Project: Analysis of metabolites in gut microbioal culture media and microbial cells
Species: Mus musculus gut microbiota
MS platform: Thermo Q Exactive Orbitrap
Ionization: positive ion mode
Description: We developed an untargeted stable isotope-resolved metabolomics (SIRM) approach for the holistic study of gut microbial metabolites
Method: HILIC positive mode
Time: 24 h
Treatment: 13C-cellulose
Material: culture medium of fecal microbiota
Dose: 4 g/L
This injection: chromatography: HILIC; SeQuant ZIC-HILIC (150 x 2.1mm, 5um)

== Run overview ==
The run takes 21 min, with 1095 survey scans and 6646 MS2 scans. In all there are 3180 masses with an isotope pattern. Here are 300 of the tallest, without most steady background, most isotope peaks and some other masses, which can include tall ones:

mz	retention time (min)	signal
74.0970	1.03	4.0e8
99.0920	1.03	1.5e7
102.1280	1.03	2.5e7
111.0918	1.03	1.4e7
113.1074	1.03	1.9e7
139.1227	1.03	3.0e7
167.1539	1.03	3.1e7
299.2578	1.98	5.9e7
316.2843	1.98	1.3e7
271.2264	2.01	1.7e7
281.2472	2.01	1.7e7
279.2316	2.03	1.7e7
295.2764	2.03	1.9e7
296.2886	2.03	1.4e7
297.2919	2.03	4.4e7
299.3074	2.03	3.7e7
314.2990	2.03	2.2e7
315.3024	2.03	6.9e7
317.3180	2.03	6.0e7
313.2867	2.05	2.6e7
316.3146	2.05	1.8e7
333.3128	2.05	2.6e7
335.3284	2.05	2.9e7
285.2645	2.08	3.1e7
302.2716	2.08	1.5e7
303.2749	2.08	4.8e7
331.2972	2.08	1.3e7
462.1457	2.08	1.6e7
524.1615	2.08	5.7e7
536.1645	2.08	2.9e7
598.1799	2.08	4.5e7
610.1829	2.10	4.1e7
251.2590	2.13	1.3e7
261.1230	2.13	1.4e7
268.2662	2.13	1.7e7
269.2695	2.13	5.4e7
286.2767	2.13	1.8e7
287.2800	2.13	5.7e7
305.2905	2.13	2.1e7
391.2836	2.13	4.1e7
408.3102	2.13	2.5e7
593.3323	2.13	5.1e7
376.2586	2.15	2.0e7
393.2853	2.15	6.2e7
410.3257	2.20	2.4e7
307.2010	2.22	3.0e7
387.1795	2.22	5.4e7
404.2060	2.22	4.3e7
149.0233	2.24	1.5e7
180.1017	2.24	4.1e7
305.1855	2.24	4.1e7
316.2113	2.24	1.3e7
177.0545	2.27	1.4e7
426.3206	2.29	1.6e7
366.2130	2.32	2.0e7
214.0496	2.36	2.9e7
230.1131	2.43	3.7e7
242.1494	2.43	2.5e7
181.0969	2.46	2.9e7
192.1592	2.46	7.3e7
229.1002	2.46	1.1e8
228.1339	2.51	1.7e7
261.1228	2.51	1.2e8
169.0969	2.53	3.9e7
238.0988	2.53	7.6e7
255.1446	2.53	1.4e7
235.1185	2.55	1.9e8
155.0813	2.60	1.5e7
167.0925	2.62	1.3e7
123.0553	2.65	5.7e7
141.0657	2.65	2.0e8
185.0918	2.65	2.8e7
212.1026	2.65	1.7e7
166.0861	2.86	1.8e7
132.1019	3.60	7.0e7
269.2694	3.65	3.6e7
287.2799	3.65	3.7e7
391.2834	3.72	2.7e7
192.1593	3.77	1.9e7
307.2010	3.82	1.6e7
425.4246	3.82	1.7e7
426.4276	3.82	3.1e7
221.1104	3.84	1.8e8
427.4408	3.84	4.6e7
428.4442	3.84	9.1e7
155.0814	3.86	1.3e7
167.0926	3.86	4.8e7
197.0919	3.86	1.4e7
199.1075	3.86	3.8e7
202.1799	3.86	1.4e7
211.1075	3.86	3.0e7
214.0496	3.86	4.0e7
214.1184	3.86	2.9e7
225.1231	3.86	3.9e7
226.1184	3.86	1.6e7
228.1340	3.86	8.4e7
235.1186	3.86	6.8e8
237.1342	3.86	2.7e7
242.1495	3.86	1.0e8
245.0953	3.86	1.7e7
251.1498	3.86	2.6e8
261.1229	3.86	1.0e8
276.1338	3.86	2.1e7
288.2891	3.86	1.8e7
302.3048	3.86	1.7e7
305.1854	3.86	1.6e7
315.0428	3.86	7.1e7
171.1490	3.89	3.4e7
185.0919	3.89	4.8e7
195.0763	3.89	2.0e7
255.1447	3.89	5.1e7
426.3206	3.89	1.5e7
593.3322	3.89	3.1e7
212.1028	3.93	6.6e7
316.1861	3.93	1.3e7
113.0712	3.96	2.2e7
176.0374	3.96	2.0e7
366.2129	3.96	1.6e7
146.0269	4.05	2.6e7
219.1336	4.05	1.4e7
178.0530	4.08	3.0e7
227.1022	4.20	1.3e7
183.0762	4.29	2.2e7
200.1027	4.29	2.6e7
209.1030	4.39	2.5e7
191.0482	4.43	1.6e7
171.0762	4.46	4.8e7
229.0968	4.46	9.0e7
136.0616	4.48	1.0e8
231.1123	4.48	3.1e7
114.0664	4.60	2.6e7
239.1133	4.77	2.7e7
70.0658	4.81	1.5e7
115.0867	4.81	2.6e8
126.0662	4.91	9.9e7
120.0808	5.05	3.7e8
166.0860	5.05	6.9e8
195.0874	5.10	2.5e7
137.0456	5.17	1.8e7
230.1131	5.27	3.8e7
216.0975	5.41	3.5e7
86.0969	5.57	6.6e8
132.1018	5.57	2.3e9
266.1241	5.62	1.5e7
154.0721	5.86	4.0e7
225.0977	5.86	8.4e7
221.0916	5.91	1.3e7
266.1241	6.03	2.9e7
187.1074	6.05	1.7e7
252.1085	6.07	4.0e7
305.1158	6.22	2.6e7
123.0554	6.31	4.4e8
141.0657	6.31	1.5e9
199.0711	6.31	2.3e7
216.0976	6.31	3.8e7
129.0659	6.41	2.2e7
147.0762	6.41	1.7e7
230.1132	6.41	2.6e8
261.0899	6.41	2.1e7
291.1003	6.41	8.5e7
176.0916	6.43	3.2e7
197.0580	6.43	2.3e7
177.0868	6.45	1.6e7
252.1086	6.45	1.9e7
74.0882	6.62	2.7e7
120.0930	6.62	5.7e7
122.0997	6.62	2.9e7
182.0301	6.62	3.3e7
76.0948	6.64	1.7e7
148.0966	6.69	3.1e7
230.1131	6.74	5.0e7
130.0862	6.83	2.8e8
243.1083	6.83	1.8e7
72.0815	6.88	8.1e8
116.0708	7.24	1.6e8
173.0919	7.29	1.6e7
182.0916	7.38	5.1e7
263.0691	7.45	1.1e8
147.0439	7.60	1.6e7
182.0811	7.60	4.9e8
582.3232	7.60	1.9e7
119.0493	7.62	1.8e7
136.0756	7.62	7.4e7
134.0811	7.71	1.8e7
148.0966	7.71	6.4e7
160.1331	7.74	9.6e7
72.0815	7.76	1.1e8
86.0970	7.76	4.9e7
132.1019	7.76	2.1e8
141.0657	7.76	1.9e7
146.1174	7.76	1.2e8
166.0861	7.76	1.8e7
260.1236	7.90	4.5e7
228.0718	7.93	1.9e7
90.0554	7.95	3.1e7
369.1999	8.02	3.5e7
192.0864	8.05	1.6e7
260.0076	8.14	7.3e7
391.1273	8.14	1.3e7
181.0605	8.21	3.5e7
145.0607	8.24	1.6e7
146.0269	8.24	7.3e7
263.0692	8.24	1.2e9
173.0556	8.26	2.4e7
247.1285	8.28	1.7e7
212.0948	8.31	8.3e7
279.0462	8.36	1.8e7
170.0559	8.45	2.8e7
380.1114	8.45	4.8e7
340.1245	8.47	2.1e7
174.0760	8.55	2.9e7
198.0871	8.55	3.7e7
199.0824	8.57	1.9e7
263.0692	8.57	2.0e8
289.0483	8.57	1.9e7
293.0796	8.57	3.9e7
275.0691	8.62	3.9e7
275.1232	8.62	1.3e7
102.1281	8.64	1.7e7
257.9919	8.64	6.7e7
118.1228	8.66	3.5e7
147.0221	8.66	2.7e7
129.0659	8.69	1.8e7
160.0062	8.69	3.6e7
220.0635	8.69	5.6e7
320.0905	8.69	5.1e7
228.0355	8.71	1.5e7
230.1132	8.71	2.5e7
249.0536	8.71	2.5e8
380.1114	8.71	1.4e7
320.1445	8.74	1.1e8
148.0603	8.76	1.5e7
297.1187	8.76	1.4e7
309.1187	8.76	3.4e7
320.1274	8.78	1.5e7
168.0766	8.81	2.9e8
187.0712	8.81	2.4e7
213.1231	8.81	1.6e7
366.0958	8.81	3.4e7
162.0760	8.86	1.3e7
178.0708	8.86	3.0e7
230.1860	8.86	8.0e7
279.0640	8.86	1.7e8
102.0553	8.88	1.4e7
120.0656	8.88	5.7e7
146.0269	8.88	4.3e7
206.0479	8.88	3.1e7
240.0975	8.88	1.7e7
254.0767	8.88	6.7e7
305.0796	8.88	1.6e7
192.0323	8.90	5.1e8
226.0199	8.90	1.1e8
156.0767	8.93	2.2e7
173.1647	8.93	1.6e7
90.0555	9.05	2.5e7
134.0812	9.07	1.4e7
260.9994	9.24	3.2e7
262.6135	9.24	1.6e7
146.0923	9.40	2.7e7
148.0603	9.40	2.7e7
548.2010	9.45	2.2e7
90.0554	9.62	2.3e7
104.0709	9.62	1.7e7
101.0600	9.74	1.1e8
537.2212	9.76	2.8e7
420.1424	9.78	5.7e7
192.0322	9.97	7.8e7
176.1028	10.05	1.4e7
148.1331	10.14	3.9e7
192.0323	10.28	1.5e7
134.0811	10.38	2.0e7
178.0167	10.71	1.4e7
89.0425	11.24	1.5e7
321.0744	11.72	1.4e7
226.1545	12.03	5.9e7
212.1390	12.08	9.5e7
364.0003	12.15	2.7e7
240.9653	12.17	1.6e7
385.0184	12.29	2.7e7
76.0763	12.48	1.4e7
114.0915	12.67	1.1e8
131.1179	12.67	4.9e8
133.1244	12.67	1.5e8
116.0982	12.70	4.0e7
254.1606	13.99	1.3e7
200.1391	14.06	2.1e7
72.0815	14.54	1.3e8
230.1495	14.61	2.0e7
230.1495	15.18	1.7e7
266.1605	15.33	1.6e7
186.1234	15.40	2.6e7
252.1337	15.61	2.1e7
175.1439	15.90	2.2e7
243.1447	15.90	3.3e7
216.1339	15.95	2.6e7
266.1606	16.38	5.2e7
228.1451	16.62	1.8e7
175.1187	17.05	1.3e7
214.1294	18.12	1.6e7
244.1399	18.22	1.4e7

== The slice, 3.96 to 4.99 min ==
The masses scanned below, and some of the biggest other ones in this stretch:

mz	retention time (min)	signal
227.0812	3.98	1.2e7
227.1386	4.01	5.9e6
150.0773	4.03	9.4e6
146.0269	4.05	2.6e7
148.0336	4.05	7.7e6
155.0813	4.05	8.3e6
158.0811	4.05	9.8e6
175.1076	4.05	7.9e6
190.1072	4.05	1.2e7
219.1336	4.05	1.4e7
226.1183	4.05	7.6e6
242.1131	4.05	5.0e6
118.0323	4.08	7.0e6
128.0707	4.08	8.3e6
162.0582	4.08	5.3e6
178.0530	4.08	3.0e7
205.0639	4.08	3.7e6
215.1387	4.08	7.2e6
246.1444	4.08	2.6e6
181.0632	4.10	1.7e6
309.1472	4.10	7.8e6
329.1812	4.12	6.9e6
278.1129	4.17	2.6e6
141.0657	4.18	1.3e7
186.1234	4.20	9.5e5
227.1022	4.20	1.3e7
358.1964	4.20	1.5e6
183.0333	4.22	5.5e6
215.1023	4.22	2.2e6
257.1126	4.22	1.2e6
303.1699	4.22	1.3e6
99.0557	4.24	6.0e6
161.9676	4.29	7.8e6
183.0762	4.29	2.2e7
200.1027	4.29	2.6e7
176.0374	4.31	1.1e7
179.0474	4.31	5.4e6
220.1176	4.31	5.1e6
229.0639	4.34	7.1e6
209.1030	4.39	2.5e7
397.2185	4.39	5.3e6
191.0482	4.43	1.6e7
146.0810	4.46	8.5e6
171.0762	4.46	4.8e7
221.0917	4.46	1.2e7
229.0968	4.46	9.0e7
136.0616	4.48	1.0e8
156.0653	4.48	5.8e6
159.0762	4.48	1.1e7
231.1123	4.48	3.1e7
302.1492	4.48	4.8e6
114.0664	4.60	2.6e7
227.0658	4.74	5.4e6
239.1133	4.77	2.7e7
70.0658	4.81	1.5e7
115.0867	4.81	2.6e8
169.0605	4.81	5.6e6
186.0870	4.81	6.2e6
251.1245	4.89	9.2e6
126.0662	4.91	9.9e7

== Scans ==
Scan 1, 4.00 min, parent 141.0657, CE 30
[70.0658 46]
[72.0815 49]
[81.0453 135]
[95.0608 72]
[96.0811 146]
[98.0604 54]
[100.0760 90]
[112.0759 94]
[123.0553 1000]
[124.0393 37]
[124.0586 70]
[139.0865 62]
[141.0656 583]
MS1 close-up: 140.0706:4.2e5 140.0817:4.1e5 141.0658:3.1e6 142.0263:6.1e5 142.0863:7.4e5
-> Likely formula C6H8N2O2 ([M+H]+, ion C6H9N2O2+).
Fragment ions:
70.0658 C4H8N+ (C2HNO2 lost)
81.0453 C4H5N2+ (C2H4O2 lost)
95.0608 C5H7N2+ (CH2O2 lost)
98.0604 C5H8NO+ (HNCO lost)
123.0553 C6H7N2O+ (H2O lost)
141.0656 C6H9N2O2+ precursor
Structure candidates for C6H8N2O2 [M+H]+, most likely first:
imidazole propionate, O=C(O)CCc1c[nH]cn1, p=49%
2-(1,2-dihydropyrazin-2-yl)acetic acid, O=C(O)CC1C=NC=CN1, p=5%
not listed, p=46%

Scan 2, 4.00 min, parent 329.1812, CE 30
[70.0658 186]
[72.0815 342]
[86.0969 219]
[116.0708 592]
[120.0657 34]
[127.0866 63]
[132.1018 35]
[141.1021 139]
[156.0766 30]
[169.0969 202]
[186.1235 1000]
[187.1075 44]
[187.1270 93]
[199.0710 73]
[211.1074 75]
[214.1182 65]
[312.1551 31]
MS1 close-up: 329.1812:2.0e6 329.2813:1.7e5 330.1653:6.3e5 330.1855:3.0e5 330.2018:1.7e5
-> Likely formula C14H24N4O5 ([M+H]+, ion C14H25N4O5+). Likely class: Carboxylic acids and derivatives.
Fragment ions:
70.0658 C4H8N+
72.0815 C4H10N+
86.0969 C5H12N+
116.0708 C5H10NO2+
127.0866 C6H11N2O+
141.1021 C7H13N2O+
169.0969 C8H13N2O2+
186.1235 C8H16N3O2+
187.1075 C8H15N2O3+
199.0710 C8H11N2O4+
211.1074 C10H15N2O3+
214.1182 C9H16N3O3+
Structure candidates for C14H24N4O5 [M+H]+, most likely first:
Asn-Val-Pro, CC(C)C(NC(=O)C(N)CC(N)=O)C(=O)N1CCCC1C(=O)O, p=55%
not listed, p=45%

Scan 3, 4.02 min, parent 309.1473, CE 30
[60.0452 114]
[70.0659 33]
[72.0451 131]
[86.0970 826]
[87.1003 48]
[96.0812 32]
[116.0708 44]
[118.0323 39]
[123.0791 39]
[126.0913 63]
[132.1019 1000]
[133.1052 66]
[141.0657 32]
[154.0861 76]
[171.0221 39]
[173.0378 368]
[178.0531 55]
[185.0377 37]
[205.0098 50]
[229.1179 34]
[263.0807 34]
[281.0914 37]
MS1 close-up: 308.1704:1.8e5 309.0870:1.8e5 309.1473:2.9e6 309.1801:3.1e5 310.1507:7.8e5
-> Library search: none. Formula candidates: C12H25N2O5S+ 0.21. Small ions: 86.0970 C5H12N+, 72.0451 C3H6NO+, 60.0452 C2H6NO+.

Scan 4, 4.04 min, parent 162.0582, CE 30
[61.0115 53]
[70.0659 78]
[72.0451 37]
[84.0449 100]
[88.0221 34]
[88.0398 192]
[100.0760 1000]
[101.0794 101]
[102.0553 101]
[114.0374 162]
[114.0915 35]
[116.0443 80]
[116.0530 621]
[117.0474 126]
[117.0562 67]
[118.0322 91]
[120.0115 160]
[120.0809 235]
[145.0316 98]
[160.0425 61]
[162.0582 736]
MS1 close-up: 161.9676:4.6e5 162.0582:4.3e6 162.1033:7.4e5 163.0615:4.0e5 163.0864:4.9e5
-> Likely formula C6H11NO2S ([M+H]+, ion C6H12NO2S+). Likely class: Carboxylic acids and derivatives.
Fragment ions:
61.0115 C2H5S+
70.0659 C4H8N+ (C2H4O2S lost)
84.0449 C4H6NO+ (C2H6OS lost)
88.0398 C3H6NO2+ (C3H6S lost)
100.0760 C5H10NO+ (CH2OS lost)
102.0553 C4H8NO2+ (C2H4S lost)
114.0374 C5H8NS+ (CH4O2 lost)
116.0530 C5H10NS+ (CH2O2 lost)
118.0322 C4H8NOS+ (C2H4O lost)
120.0115 C3H6NO2S+ (C3H6 lost)
145.0316 C6H9O2S+ (NH3 lost)
162.0582 C6H12NO2S+ precursor

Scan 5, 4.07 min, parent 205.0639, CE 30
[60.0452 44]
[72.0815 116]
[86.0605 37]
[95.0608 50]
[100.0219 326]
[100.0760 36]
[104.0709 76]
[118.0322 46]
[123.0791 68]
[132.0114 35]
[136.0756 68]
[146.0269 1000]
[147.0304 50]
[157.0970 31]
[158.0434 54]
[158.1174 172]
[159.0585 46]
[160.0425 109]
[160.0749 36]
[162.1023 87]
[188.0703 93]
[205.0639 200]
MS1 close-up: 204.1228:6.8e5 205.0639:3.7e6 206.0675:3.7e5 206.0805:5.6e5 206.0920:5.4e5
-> Likely formula C7H12N2O3S ([M+H]+, ion C7H13N2O3S+). Likely class: Carboxylic acids and derivatives.
Fragment ions:
60.0452 C2H6NO+
72.0815 C4H10N+
95.0608 C5H7N2+
100.0219 C4H6NS+
104.0709 C4H10NO2+
118.0322 C4H8NOS+ (C3H5NO2 lost)
146.0269 C5H8NO2S+ (C2H5NO lost)
159.0585 C6H11N2OS+ (CH2O2 lost)
160.0425 C6H10NO2S+ (CH3NO lost)
205.0639 C7H13N2O3S+ precursor
Structure candidates for C7H12N2O3S [M+H]+, most likely first:
2-(2-amino-2-oxoethyl)-1,3-thiazinane-4-carboxylic acid, NC(=O)CC1NC(C(=O)O)CCS1, p=10%
not listed, p=90%

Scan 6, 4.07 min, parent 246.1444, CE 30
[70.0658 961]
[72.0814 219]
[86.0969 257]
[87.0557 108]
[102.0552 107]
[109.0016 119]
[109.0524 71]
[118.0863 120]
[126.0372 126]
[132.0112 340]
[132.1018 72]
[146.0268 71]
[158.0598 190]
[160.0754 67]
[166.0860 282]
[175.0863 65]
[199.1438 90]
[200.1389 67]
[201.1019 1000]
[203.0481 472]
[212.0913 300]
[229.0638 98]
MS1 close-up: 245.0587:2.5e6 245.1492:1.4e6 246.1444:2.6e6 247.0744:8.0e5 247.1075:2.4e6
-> Likely formula C10H19N3O4 ([M+H]+, ion C10H20N3O4+). Much of the strong signal is not assigned to this ion.

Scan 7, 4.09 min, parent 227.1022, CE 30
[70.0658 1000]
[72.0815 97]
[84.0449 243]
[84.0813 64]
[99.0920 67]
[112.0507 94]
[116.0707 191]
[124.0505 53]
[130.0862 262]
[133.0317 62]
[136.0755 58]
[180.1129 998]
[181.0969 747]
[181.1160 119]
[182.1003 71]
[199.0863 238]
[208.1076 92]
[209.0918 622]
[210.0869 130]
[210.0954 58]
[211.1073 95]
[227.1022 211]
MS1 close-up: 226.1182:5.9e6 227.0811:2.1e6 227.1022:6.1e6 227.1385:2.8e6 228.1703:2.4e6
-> Likely formula C10H14N2O4 ([M+H]+, ion C10H15N2O4+). Likely class: Carboxylic acids and derivatives.
Fragment ions:
70.0658 C4H8N+
72.0815 C4H10N+
84.0449 C4H6NO+
84.0813 C5H10N+
99.0920 C5H11N2+
116.0707 C5H10NO2+
130.0862 C6H12NO2+ (C4H3NO2 lost)
136.0755 C8H10NO+ (C2H5NO3 lost)
181.0969 C9H13N2O2+ (CH2O2 lost)
209.0918 C10H13N2O3+ (H2O lost)
227.1022 C10H15N2O4+ precursor

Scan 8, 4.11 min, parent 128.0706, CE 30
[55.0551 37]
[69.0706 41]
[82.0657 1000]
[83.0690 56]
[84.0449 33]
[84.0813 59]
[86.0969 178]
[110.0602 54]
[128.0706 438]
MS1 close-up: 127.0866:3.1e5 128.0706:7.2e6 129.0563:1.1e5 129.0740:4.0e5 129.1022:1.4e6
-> The ion is C6H10NO2+.
Fragment ions:
69.0706 C5H9+ (CHNO2 lost)
82.0657 C5H8N+ (CH2O2 lost)
84.0813 C5H10N+ (CO2 lost)
110.0602 C6H8NO+ (H2O lost)
128.0706 C6H10NO2+ precursor

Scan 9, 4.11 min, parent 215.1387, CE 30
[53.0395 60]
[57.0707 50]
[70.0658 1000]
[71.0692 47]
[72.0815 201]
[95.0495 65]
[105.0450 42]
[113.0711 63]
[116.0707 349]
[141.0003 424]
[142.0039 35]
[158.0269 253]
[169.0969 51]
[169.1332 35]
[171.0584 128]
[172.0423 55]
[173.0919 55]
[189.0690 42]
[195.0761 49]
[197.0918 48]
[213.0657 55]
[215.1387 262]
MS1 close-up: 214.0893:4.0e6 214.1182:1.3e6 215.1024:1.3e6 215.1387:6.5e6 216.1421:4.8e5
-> Likely formula C10H18N2O3 ([M+H]+, ion C10H19N2O3+).
Fragment ions:
53.0395 C4H5+
57.0707 C4H9+
70.0658 C4H8N+
72.0815 C4H10N+
95.0495 C6H7O+
105.0450 C6H5N2+
113.0711 C5H9N2O+
116.0707 C5H10NO2+ (C5H9NO lost)
169.0969 C8H13N2O2+ (C2H6O lost)
173.0919 C7H13N2O3+ (C3H6 lost)
215.1387 C10H19N2O3+ precursor

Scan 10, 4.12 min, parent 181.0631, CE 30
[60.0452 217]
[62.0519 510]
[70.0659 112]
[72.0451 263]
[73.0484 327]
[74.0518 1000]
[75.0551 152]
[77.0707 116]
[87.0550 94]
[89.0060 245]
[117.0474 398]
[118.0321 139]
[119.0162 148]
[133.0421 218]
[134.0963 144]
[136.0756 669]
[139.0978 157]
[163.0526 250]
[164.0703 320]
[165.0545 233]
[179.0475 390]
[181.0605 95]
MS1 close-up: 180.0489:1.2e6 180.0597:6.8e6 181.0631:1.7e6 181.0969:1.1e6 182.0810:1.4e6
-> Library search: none. Formula: undetermined. Precursor loses H2O to 163.0526, CH2O2 + H2O to 117.0474. Small ions: 87.0550 C3H7N2O+, 77.0707 C2H9N2O+, 72.0451 C3H6NO+, 70.0659 C4H8N+, 60.0452 C2H6NO+.

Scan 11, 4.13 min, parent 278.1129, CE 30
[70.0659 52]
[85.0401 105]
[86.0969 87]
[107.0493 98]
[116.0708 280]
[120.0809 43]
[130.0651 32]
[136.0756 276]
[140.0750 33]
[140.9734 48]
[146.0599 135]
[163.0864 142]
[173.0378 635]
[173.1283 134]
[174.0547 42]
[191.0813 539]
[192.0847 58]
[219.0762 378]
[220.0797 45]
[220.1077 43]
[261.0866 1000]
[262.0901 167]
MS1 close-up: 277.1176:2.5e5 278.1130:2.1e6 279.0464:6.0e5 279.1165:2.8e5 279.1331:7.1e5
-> Likely formula C13H15N3O4 ([M+H]+, ion C13H16N3O4+). Likely class: Carboxylic acids and derivatives.
Fragment ions:
70.0659 C4H8N+
85.0401 C3H5N2O+
86.0969 C5H12N+
107.0493 C7H7O+
116.0708 C5H10NO2+
120.0809 C8H10N+
136.0756 C8H10NO+
146.0599 C9H8NO+
163.0864 C9H11N2O+
174.0547 C10H8NO2+
191.0813 C10H11N2O2+ (C3H5NO2 lost)
219.0762 C11H11N2O3+ (C2H5NO lost)
220.1077 C11H14N3O2+ (C2H2O2 lost)
261.0866 C13H13N2O4+ (NH3 lost)
Structure candidates for C13H15N3O4 [M+H]+, most likely first:
NC(=O)CC1NC(=O)C(Cc2ccc(O)cc2)NC1=O (in silico), p=16%
not listed, p=84%

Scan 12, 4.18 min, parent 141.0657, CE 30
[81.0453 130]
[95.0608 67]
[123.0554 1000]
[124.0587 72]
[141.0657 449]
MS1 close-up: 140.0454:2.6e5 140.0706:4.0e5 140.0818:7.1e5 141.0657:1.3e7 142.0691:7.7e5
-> The ion is C6H9N2O2+.
Fragment ions:
81.0453 C4H5N2+ (C2H4O2 lost)
95.0608 C5H7N2+ (CH2O2 lost)
123.0554 C6H7N2O+ (H2O lost)
141.0657 C6H9N2O2+ precursor

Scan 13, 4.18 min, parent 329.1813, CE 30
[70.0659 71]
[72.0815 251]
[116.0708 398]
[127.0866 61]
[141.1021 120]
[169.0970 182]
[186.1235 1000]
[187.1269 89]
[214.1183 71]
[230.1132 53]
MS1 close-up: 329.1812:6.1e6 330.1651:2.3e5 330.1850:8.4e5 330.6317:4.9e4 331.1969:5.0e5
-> Likely formula C14H24N4O5 ([M+H]+, ion C14H25N4O5+). Likely class: Carboxylic acids and derivatives.
Fragment ions:
70.0659 C4H8N+
72.0815 C4H10N+
116.0708 C5H10NO2+
127.0866 C6H11N2O+
141.1021 C7H13N2O+
169.0970 C8H13N2O2+
186.1235 C8H16N3O2+
214.1183 C9H16N3O3+
230.1132 C9H16N3O4+ (C5H9NO lost)
Structure candidates for C14H24N4O5 [M+H]+, most likely first:
Asn-Val-Pro, CC(C)C(NC(=O)C(N)CC(N)=O)C(=O)N1CCCC1C(=O)O, p=56%
not listed, p=44%

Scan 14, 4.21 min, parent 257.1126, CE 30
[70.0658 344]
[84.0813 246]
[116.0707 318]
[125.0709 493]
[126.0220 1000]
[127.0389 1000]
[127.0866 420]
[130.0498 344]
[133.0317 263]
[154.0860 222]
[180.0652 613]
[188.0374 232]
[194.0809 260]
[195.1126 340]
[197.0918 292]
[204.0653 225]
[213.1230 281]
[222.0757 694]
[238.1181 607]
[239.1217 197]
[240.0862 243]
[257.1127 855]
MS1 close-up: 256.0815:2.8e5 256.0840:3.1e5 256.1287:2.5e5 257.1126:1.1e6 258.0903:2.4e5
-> Best ion formula, uncertain: C11H17N2O5+.
Fragment ions:
70.0658 C4H8N+
84.0813 C5H10N+
116.0707 C5H10NO2+
125.0709 C6H9N2O+
127.0389 C6H7O3+
127.0866 C6H11N2O+
130.0498 C5H8NO3+
154.0860 C8H12NO2+
180.0652 C9H10NO3+ (C2H7NO2 lost)
194.0809 C10H12NO3+ (CH5NO2 lost)
195.1126 C10H15N2O2+ (CH2O3 lost)
197.0918 C9H13N2O3+ (C2H4O2 lost)
204.0653 C11H10NO3+ (2 H2O + NH3 lost)
213.1230 C10H17N2O3+ (CO2 lost)
222.0757 C11H12NO4+ (H2O + NH3 lost)
240.0862 C11H14NO5+ (NH3 lost)
257.1127 C11H17N2O5+ precursor
Structure candidates, most likely first:
1-(beta-Ribofuranosyl)-1,4-dihydronicotinamide, NC(=O)C1=CN(C2OC(CO)C(O)C2O)C=CC1 as [M+H]+, p=15%
monocillinol B, C=C1OC2C=C(C(=O)OC)CC(O)C2NC1=O as [M+NH4]+, p=4%
not listed, p=81%

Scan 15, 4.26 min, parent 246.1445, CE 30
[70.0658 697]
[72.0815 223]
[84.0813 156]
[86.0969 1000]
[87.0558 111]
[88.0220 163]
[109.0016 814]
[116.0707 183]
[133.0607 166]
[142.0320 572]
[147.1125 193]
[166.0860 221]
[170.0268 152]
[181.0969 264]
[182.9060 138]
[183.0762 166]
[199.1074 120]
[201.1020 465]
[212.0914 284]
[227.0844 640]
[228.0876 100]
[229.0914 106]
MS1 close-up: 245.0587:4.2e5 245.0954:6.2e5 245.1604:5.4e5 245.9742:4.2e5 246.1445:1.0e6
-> Likely formula C10H19N3O4 ([M+H]+, ion C10H20N3O4+).
Fragment ions:
70.0658 C4H8N+
72.0815 C4H10N+
84.0813 C5H10N+
86.0969 C5H12N+
87.0558 C3H7N2O+
116.0707 C5H10NO2+
133.0607 C4H9N2O3+
147.1125 C6H15N2O2+ (C4H5NO2 lost)
166.0860 C9H12NO2+
181.0969 C9H13N2O2+
183.0762 C8H11N2O3+
199.1074 C9H15N2O3+ (CH5NO lost)

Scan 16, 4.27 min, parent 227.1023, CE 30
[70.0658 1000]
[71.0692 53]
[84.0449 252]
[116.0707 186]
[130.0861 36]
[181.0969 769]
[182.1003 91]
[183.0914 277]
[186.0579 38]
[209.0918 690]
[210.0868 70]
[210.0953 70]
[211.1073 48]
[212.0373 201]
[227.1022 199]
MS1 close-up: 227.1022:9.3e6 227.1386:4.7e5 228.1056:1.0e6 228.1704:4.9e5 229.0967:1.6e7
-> The ion is C10H15N2O4+.
Fragment ions:
70.0658 C4H8N+
84.0449 C4H6NO+
116.0707 C5H10NO2+
181.0969 C9H13N2O2+ (CH2O2 lost)
209.0918 C10H13N2O3+ (H2O lost)
227.1022 C10H15N2O4+ precursor

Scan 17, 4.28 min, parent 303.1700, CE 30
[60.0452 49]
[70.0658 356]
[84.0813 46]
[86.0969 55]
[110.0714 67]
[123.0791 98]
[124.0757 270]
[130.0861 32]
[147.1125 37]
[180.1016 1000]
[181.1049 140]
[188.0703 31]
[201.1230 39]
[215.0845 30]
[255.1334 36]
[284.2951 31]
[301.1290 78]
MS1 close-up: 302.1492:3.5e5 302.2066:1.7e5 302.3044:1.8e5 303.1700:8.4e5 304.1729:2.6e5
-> Best ion formula, uncertain: C17H23N2O3+. This spectrum alone may not be enough to confirm it.
Fragment ions:
60.0452 C2H6NO+
70.0658 C4H8N+
84.0813 C5H10N+
86.0969 C5H12N+
124.0757 C7H10NO+
180.1016 C10H14NO2+
Structure candidates for C17H22N2O3 [M+H]+, most likely first:
CCC1=C(C)C(=O)NC1=Cc1[nH]c(C)c(CCC(=O)O)c1C, p=15%
CCC1=C(CC)C(=Cc2[nH]cc(CCC(=O)O)c2C)NC1=O, p=3%
not listed, p=82%

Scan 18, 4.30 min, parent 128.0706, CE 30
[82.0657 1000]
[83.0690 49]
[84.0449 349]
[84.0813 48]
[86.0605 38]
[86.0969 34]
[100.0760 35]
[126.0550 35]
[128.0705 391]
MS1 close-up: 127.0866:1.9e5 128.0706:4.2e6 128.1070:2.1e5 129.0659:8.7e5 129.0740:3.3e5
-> The ion is C6H10NO2+.
Fragment ions:
82.0657 C5H8N+ (CH2O2 lost)
84.0449 C4H6NO+ (C2H4O lost)
84.0813 C5H10N+ (CO2 lost)
128.0705 C6H10NO2+ precursor

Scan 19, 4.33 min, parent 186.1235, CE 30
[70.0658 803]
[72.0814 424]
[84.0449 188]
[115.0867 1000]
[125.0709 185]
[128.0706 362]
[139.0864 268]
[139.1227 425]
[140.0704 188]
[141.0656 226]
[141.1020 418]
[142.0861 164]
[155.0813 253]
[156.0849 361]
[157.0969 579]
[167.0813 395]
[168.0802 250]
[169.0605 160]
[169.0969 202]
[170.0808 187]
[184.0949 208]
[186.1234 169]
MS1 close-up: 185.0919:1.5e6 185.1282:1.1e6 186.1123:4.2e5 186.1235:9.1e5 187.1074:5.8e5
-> This mass peaks at the same time as that of scan 2, whose fragments include this mass, so it may be a piece broken off in the ion source. Without that clue: The ion is C8H16N3O2+. Likely class: Carboxylic acids and derivatives.
Fragment ions:
70.0658 C4H8N+
72.0814 C4H10N+
84.0449 C4H6NO+
115.0867 C5H11N2O+ (C3H5NO lost)
125.0709 C6H9N2O+ (C2H7NO lost)
128.0706 C6H10NO2+ (C2H6N2 lost)
139.0864 C7H11N2O+ (CH5NO lost)
140.0704 C7H10NO2+ (CH6N2 lost)
141.0656 C6H9N2O2+ (C2H7N lost)
141.1020 C7H13N2O+ (CH3NO lost)
142.0861 C7H12NO2+ (CH4N2 lost)
155.0813 C7H11N2O2+ (CH5N lost)
157.0969 C7H13N2O2+ (CH3N lost)
169.0969 C8H13N2O2+ (NH3 lost)
186.1234 C8H16N3O2+ precursor

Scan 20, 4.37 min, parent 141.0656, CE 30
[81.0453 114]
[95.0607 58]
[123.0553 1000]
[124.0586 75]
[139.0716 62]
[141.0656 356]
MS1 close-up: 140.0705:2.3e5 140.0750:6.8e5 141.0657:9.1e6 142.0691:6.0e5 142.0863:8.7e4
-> The ion is C6H9N2O2+.
Fragment ions:
81.0453 C4H5N2+ (C2H4O2 lost)
95.0607 C5H7N2+ (CH2O2 lost)
123.0553 C6H7N2O+ (H2O lost)
141.0656 C6H9N2O2+ precursor

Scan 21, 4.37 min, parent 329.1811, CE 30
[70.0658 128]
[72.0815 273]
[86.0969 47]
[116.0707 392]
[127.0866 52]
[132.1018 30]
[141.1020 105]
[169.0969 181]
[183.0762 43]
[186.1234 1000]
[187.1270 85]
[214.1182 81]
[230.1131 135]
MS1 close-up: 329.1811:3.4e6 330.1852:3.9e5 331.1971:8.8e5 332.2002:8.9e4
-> Likely formula C14H24N4O5 ([M+H]+, ion C14H25N4O5+).
Fragment ions:
70.0658 C4H8N+
72.0815 C4H10N+
86.0969 C5H12N+
116.0707 C5H10NO2+
127.0866 C6H11N2O+
141.1020 C7H13N2O+
169.0969 C8H13N2O2+
183.0762 C8H11N2O3+
186.1234 C8H16N3O2+
214.1182 C9H16N3O3+
230.1131 C9H16N3O4+ (C5H9NO lost)
Structure candidates for C14H24N4O5 [M+H]+, most likely first:
Asn-Val-Pro, CC(C)C(NC(=O)C(N)CC(N)=O)C(=O)N1CCCC1C(=O)O, p=55%
not listed, p=45%

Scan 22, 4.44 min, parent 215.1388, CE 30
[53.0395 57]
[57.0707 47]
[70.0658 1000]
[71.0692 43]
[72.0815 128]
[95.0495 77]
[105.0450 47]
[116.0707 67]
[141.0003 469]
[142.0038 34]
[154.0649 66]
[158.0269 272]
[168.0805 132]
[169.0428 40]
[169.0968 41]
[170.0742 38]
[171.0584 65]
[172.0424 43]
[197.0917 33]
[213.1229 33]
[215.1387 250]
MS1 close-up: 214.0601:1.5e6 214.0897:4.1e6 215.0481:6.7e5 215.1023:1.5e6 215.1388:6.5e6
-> Likely formula C10H18N2O3 ([M+H]+, ion C10H19N2O3+).
Fragment ions:
53.0395 C4H5+
57.0707 C4H9+
70.0658 C4H8N+
72.0815 C4H10N+
95.0495 C6H7O+
105.0450 C6H5N2+
116.0707 C5H10NO2+ (C5H9NO lost)
169.0968 C8H13N2O2+ (C2H6O lost)
215.1387 C10H19N2O3+ precursor

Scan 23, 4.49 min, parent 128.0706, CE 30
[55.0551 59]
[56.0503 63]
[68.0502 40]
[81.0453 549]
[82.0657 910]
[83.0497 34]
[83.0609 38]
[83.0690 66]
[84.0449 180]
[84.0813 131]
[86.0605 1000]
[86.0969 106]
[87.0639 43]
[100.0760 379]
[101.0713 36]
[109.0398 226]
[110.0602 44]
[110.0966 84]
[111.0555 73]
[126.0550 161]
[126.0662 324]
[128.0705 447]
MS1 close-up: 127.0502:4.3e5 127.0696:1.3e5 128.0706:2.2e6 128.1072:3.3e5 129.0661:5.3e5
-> The ion is C6H10NO2+.
Fragment ions:
55.0551 C4H7+ (C2H3NO2 lost)
56.0503 C3H6N+ (C3H4O2 lost)
82.0657 C5H8N+ (CH2O2 lost)
84.0449 C4H6NO+ (C2H4O lost)
84.0813 C5H10N+ (CO2 lost)
86.0605 C4H8NO+ (C2H2O lost)
100.0760 C5H10NO+ (CO lost)
110.0602 C6H8NO+ (H2O lost)
128.0705 C6H10NO2+ precursor

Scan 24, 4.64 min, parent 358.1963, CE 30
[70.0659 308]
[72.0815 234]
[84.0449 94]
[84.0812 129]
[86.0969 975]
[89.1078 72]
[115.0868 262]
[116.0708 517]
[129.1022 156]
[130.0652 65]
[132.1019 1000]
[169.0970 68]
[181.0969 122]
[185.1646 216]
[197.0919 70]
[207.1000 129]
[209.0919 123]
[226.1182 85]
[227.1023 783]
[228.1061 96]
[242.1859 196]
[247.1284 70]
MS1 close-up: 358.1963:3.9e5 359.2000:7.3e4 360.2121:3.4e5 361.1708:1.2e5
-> Likely formula C16H27N3O6 ([M+H]+, ion C16H28N3O6+).
Fragment ions:
70.0659 C4H8N+
72.0815 C4H10N+
84.0449 C4H6NO+
84.0812 C5H10N+
86.0969 C5H12N+
89.1078 C4H13N2+
115.0868 C5H11N2O+
116.0708 C5H10NO2+
129.1022 C6H13N2O+
130.0652 C9H8N+
132.1019 C6H14NO2+
169.0970 C8H13N2O2+
181.0969 C9H13N2O2+
185.1646 C10H21N2O+
197.0919 C9H13N2O3+
207.1000 C10H13N3O2+•
209.0919 C10H13N2O3+
226.1182 C10H16N3O3+
227.1023 C10H15N2O4+
242.1859 C12H24N3O2+
247.1284 C10H19N2O5+

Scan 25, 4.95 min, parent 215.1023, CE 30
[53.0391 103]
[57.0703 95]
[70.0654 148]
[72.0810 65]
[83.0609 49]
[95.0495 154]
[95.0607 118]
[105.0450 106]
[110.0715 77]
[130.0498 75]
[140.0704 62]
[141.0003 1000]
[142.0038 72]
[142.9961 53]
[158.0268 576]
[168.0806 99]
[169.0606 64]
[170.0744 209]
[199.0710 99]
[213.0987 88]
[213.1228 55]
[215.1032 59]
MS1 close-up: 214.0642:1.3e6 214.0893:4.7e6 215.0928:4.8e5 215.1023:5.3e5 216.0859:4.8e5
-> Best ion formula, uncertain: C9H15N2O4+. Another ion of the same compound would help confirm this. Much of the strong signal is not assigned to this ion. The spectrum may be mixed.

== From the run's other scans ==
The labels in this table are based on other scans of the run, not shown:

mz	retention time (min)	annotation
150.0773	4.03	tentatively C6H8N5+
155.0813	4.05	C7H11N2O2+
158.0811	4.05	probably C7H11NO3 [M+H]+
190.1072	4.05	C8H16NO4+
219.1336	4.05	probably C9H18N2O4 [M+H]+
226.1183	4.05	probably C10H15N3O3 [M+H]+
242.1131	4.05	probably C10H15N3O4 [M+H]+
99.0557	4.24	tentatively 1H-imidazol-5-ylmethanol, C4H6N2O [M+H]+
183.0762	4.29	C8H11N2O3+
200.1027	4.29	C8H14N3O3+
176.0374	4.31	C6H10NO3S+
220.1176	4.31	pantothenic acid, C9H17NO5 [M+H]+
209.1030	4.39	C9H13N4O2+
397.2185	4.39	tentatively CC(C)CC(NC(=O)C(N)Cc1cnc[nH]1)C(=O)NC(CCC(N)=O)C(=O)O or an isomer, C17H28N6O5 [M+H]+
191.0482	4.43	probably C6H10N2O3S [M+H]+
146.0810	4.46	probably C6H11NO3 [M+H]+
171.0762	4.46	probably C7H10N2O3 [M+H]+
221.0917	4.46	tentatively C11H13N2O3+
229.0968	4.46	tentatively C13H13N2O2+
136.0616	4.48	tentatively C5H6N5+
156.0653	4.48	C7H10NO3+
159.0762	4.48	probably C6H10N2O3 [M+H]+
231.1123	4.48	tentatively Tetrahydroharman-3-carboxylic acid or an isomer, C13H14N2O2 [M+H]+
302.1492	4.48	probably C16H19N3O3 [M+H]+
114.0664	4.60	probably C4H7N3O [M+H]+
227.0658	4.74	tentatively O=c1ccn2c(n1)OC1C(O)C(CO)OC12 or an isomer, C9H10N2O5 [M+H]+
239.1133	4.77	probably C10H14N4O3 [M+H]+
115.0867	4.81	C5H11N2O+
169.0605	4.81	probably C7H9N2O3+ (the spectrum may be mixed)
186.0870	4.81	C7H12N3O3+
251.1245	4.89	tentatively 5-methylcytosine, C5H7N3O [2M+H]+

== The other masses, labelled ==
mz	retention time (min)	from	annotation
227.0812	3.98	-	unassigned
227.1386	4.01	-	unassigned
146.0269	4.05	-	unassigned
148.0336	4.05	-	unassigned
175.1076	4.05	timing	probably [M+NH4]+ of the molecule that gives 158.0811 (C7H11NO3)
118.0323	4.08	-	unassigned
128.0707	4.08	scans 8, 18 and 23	C6H10NO2+
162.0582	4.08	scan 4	probably C6H11NO2S [M+H]+
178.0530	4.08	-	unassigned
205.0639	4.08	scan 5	probably C7H12N2O3S [M+H]+
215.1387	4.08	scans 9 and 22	probably C10H18N2O3 [M+H]+
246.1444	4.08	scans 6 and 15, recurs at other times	probably C10H19N3O4 [M+H]+ (the spectrum may be mixed) (perhaps background, or a peak's tail)
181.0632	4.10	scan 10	unassigned
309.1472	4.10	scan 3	unassigned
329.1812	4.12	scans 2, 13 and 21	probably C14H24N4O5 [M+H]+
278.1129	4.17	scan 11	probably C13H15N3O4 [M+H]+
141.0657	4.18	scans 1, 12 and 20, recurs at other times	probably C6H8N2O2 [M+H]+ (perhaps background, or a peak's tail)
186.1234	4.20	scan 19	C8H16N3O2+
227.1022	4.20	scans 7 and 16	probably C10H14N2O4 [M+H]+
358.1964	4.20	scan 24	probably C16H27N3O6 [M+H]+
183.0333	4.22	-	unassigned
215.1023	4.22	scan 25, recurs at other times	tentatively C9H15N2O4+ (the spectrum may be mixed) (perhaps background, or a peak's tail)
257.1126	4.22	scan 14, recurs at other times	tentatively C11H17N2O5+ (perhaps background, or a peak's tail)
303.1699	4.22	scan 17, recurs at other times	tentatively C17H23N2O3+ (perhaps background, or a peak's tail)
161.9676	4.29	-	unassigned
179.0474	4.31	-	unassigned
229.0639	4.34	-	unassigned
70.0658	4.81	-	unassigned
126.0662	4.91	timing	probably [M+H]+ of the molecule that gives 251.1245 (tentatively 5-methylcytosine)

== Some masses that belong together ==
- At 4.05 min, 2 masses probably come from one molecule, C7H11NO3: 158.0811 [M+H]+ and 175.1076 [M+NH4]+.
- At 4.89 min, 2 masses probably come from one molecule, tentatively 5-methylcytosine (C5H7N3O): 251.1245 [2M+H]+ and 126.0662 [M+H]+.